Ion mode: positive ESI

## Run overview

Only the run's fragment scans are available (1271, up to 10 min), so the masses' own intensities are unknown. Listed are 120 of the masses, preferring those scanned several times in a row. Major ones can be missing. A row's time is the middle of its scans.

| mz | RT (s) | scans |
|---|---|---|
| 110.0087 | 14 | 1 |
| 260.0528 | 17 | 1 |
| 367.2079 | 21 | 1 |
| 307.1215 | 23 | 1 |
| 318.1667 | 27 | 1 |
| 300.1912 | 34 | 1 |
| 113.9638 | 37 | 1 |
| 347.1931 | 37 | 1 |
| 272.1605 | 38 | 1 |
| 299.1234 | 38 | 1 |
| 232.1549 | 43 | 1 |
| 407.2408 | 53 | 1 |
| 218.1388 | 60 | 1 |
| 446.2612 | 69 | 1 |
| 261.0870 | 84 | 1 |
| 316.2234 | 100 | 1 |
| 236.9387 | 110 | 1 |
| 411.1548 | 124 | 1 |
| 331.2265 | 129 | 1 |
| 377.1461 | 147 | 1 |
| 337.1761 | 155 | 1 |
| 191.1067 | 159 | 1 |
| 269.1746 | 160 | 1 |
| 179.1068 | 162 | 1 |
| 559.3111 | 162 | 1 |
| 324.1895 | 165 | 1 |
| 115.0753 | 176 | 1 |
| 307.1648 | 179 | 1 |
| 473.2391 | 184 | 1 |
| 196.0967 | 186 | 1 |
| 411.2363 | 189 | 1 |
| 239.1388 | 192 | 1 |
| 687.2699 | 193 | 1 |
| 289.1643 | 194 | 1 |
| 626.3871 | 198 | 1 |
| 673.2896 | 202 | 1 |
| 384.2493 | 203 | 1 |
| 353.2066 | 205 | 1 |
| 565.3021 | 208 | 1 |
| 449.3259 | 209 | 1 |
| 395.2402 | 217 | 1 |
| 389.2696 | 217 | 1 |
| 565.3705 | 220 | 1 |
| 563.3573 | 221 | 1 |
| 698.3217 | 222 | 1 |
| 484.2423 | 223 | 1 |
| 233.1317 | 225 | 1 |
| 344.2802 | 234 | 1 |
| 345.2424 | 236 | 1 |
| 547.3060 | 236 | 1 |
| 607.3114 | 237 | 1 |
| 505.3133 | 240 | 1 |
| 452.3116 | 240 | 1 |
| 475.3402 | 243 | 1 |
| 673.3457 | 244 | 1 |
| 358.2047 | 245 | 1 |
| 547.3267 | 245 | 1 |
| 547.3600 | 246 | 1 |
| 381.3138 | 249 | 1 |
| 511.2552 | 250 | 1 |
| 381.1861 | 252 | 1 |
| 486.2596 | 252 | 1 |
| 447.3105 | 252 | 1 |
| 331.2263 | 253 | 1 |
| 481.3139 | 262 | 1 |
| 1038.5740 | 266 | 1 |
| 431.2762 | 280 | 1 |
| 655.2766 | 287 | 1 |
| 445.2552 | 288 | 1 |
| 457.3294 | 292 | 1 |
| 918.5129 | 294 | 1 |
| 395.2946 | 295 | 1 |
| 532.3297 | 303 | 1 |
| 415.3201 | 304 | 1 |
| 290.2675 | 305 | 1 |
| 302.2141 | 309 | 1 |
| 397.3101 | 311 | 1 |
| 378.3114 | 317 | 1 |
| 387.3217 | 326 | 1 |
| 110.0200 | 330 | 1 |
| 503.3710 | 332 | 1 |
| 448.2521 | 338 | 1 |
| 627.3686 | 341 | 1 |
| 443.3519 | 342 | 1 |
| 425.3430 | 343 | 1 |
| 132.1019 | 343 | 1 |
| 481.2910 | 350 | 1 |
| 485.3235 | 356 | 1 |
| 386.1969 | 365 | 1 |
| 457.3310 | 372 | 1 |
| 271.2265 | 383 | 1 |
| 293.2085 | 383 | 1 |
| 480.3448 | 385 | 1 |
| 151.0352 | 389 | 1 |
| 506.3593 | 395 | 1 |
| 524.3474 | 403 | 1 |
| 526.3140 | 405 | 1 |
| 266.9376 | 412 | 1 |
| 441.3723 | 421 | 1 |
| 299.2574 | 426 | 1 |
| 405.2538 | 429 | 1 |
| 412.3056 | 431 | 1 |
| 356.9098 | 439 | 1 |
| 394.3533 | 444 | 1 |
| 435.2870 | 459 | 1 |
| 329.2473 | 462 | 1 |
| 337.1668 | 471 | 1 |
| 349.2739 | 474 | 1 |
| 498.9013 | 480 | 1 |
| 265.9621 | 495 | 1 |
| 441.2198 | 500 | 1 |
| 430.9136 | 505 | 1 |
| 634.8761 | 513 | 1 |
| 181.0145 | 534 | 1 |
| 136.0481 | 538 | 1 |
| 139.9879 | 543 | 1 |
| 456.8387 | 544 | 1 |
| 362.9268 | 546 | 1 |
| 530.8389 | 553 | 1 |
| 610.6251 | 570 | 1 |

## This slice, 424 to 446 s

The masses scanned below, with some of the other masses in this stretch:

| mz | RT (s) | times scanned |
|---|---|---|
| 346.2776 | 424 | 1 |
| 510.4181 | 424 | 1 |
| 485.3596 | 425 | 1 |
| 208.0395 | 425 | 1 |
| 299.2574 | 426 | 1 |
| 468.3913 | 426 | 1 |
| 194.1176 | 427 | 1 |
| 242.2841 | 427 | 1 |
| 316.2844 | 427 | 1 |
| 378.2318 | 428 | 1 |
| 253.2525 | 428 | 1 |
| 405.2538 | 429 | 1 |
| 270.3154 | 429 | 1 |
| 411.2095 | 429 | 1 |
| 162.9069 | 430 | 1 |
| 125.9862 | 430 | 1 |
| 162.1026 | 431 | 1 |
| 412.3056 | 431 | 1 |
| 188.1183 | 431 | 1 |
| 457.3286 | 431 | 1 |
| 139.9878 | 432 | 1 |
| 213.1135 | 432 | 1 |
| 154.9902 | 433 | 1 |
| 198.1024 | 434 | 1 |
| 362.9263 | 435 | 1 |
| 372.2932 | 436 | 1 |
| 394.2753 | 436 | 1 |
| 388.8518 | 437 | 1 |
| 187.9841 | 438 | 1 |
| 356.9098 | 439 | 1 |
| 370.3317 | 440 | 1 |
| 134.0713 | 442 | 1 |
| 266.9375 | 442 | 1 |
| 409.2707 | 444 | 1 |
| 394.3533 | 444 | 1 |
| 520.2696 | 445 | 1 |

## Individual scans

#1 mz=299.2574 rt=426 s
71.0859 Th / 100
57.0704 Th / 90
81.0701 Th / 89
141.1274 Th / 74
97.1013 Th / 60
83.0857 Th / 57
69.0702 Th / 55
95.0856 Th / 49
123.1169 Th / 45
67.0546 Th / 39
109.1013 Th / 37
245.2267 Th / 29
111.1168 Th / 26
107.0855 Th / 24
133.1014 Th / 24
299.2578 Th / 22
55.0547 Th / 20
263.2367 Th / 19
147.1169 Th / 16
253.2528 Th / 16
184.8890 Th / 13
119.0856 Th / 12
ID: The ion is C18H35O3+. Class: Fatty Acyls.

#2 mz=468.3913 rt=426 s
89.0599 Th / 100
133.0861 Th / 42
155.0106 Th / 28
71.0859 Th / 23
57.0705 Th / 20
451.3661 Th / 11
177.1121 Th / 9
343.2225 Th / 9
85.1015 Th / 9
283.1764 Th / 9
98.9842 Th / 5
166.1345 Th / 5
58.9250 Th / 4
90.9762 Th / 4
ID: C24H54NO7+; most likely C24H50O7 as [M+NH4]+. No structure assigned. Class: Organooxygen compounds.
Chance of each structure for C24H50O7 [M+NH4]+:
Hexaethylene glycol monododecyl ether, CCCCCCCCCCCCOCCOCCOCCOCCOCCOCCO (0.50)
not listed (0.50)

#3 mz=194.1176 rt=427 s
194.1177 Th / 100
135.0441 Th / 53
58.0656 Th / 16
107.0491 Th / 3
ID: Losses from the precursor: C3H9N to 135.0441. Assigned ions: 135.0441 C8H7O2+, 107.0491 C7H7O+, 58.0656 C3H8N+. Tentatively (4-carboxyphenyl)methyl-trimethylazanium, C[N+](C)(C)Cc1ccc(C(=O)O)cc1 (C11H16NO2, [M]+).
Chance of each structure for C11H16NO2 [M]+:
(4-carboxyphenyl)methyl-trimethylazanium, C[N+](C)(C)Cc1ccc(C(=O)O)cc1 (0.58)
(3-carboxyphenyl)methyl-trimethylazanium, C[N+](C)(C)Cc1cccc(C(=O)O)c1 (0.06)
not listed (0.36)

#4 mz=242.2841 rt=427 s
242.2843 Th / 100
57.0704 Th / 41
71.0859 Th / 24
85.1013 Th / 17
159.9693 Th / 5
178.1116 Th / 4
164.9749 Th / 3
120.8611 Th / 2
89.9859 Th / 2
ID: Assigned product ions: 85.1013 C6H13+, 71.0859 C5H11+, 57.0704 C4H9+. The ion is C16H36N+. Class: Organonitrogen compounds.

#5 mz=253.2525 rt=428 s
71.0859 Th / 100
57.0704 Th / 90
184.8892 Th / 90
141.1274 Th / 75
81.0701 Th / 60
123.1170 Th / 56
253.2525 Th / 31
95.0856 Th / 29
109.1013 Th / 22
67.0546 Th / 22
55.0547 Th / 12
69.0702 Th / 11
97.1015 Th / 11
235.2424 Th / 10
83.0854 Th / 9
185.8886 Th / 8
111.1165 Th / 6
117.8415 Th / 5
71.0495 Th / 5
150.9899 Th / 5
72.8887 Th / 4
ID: The ion is C17H33O+. Class: Fatty Acyls.

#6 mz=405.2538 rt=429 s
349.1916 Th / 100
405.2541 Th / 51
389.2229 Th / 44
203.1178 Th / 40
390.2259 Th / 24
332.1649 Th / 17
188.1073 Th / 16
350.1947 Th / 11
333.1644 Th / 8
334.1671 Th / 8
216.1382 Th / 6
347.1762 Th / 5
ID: Losses from the precursor: C4H8 to 349.1916. Tentative composition C26H33N2O2+.

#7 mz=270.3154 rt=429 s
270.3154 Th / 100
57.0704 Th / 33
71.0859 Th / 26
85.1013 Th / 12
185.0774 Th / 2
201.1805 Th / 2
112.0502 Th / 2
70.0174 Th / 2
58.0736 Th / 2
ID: The ion is C18H40N+. Class: Organonitrogen compounds.

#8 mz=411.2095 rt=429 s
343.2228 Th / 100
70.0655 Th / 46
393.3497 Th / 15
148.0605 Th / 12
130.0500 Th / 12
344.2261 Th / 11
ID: By mass alone: 130.0500 C5H8NO3+, 70.0655 C4H8N+. Commonly read as 70.0655 (proline immonium), though other structures fit. Tentative formulas, best first: C18H32N2NaO7+, score 0.13.

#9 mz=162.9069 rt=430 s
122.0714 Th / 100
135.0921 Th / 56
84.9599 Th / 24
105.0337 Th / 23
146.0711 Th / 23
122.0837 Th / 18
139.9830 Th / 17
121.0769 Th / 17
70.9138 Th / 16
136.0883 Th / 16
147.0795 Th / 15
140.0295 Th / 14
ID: Unassigned.

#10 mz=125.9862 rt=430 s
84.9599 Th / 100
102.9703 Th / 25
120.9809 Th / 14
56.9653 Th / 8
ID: Reads as calcium adduct ion (CaC3H4NO2+).

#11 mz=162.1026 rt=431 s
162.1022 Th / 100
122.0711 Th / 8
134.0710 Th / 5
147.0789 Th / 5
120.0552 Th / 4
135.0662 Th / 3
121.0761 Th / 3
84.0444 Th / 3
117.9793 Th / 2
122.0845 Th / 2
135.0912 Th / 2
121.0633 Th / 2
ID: Tentative composition C9H12N3+.

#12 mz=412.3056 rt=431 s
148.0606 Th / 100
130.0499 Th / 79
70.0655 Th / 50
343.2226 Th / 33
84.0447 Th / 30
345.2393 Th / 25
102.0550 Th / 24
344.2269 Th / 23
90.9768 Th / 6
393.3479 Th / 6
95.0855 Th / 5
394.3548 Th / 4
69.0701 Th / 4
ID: A weak lead: FA 18:1 amide of glutamic acid, C23H41NO5, [M+H]+.

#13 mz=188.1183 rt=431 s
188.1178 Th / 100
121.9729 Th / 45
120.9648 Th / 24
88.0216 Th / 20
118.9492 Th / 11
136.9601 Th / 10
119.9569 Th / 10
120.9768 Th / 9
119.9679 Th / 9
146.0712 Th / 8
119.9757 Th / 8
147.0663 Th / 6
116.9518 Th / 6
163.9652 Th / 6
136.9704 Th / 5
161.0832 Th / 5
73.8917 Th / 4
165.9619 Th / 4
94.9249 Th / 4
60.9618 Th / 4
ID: Losses from the precursor: C3H6 to 146.0712. By mass alone: 146.0712 C8H8N3+.

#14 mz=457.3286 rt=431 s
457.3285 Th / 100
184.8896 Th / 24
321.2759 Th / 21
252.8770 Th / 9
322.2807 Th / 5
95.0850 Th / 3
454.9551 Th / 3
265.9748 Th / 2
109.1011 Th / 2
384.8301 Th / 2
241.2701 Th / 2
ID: Tentative composition C27H46NaO4+. Another ion of the same compound would help confirm this.

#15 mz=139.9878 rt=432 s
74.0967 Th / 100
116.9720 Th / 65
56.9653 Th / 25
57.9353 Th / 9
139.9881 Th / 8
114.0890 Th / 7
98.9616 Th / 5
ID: Reads as inorganic or metal-containing ion. This scan alone may not settle the call.

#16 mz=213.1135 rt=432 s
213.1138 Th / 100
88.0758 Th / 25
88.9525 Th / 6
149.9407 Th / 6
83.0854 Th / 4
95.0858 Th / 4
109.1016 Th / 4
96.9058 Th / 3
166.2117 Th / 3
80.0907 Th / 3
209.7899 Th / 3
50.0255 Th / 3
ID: Tentative composition C12H13N4+. Another ion of the same compound would help confirm this.

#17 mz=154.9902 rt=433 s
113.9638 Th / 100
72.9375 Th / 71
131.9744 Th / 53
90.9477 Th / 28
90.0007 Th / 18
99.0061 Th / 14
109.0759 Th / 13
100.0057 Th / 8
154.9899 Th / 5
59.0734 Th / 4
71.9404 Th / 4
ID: Reads as inorganic or metal-containing ion.

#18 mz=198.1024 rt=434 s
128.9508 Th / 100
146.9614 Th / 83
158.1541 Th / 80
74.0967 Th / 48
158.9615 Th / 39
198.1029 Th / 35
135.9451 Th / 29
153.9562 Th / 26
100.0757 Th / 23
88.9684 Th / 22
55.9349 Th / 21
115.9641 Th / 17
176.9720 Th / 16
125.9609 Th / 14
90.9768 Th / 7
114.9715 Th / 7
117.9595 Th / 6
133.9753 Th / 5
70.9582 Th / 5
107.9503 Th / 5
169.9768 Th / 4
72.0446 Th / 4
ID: By mass alone: 74.0967 C4H12N+.

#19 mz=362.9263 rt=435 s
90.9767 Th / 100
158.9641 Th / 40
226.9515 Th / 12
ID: Reads as salt cluster ion.

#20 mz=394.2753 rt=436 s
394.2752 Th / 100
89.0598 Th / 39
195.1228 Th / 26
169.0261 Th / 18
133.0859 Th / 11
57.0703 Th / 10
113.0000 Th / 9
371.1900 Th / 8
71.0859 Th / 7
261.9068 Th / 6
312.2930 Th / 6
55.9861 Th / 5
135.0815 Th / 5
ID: C21H41NNaO2S+; most likely C21H41NO2S as [M+Na]+. No structure assigned. Another ion of the same compound would help confirm this.

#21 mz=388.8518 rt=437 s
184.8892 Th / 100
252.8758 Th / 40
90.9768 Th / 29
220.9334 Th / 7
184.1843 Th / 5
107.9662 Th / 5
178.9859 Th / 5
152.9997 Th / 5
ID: Reads as inorganic or metal-containing ion.

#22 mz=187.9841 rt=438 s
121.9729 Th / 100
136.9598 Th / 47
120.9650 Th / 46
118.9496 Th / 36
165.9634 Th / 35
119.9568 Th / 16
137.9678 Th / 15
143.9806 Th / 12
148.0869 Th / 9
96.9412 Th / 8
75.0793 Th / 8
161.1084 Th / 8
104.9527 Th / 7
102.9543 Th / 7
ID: Reads as inorganic or metal-containing ion.

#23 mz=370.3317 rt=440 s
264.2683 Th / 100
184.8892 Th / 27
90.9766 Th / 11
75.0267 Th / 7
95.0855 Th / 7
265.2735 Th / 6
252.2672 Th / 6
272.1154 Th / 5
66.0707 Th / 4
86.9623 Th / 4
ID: Tentative composition C22H44NO3+. Another ion of the same compound would help confirm this.

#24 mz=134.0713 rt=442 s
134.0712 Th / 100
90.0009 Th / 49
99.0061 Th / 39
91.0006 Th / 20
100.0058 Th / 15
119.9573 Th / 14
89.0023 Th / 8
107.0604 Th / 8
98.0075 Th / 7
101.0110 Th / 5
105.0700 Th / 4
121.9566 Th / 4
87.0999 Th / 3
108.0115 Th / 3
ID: Losses from the precursor: HCN to 107.0604. The ion is C7H8N3+. This scan alone may not settle the call.

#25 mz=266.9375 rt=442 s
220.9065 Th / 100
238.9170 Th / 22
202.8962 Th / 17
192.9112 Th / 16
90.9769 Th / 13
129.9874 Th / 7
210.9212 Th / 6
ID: Reads as inorganic or metal-containing ion.

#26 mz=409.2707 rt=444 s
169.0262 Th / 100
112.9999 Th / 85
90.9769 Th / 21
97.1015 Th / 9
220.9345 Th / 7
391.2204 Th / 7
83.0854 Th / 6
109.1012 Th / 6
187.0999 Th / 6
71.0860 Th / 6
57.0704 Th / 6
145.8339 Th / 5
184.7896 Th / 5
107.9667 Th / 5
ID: C20H42O6P+; most likely C20H41O6P as [M+H]+. No structure assigned. This scan alone may not settle the call.
Chance of each structure for C20H41O6P [M+H]+:
CCCCCCCCCCCCCCCC1OCC(COP(=O)(O)OC)O1 (in silico) (0.15)
not listed (0.85)

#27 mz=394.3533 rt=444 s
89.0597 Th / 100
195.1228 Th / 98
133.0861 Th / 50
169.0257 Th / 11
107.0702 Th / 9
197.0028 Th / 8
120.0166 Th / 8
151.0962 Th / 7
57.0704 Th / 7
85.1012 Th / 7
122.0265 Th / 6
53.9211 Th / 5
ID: C21H48NO5+; most likely C21H44O5 as [M+NH4]+. No structure assigned. Class: Organooxygen compounds.
Chance of each structure for C21H44O5 [M+NH4]+:
2-[2-[2-(2-tridecoxyethoxy)ethoxy]ethoxy]ethanol, CCCCCCCCCCCCCOCCOCCOCCOCCO (0.13)
2-[2-[2-(2-tridecan-7-yloxyethoxy)ethoxy]ethoxy]ethanol, CCCCCCC(CCCCCC)OCCOCCOCCOCCO (0.06)
CCCCCCCCCCCC(C)OCCOCCOCCOCCO (in silico) (0.04)
not listed (0.77)

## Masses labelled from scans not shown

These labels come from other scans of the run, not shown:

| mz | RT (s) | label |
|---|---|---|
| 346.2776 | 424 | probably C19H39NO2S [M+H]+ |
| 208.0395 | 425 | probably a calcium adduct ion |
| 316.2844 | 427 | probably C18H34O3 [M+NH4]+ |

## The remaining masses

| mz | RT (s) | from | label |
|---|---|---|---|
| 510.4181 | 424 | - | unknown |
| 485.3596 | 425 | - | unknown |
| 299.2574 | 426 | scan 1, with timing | probably [M+H]+ of the molecule that gives 316.2844 (C18H34O3) |
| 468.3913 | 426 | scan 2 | probably C24H50O7 [M+NH4]+ |
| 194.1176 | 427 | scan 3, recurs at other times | tentatively (4-carboxyphenyl)methyl-trimethylazanium, C11H16NO2 [M]+, usually a lab contaminant (perhaps background, or a peak's tail) |
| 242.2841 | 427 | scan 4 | C16H36N+ |
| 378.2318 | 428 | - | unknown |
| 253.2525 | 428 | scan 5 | C17H33O+ |
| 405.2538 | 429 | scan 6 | tentatively C26H33N2O2+ |
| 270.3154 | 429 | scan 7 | C18H40N+ |
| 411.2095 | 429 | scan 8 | unknown |
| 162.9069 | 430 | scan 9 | unknown |
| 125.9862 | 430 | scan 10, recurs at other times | probably a calcium adduct ion (perhaps background, or a peak's tail) |
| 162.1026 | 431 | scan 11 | tentatively C9H12N3+ |
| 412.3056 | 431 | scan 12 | tentatively FA 18:1 amide of glutamic acid, C23H41NO5 [M+H]+ |
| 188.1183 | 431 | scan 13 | unknown |
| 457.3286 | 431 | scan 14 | tentatively C27H46NaO4+ |
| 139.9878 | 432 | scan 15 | probably an inorganic or metal-containing ion |
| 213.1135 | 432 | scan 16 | tentatively C12H13N4+ |
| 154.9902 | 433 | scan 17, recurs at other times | probably an inorganic or metal-containing ion (perhaps background, or a peak's tail) |
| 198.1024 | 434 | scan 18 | unknown |
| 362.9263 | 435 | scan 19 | probably a salt cluster ion |
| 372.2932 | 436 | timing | probably [M+H]+ of the molecule that gives 394.2753 (C21H41NO2S) |
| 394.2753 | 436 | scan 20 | probably C21H41NO2S [M+Na]+ |
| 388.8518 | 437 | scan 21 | probably an inorganic or metal-containing ion |
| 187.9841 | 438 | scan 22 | probably an inorganic or metal-containing ion |
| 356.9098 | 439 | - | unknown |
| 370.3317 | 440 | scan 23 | tentatively C22H44NO3+ |
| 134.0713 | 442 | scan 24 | probably C7H8N3+ |
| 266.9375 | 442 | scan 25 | probably an inorganic or metal-containing ion |
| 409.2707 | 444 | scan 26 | probably C20H41O6P [M+H]+ |
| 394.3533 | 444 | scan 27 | probably C21H44O5 [M+NH4]+ |
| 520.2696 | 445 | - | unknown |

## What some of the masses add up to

- At 427 s, 2 masses probably come from one molecule, C18H34O3: 316.2844 [M+NH4]+ and 299.2574 [M+H]+.
- At 436 s, 2 masses probably come from one molecule, C21H41NO2S: 394.2753 [M+Na]+ and 372.2932 [M+H]+.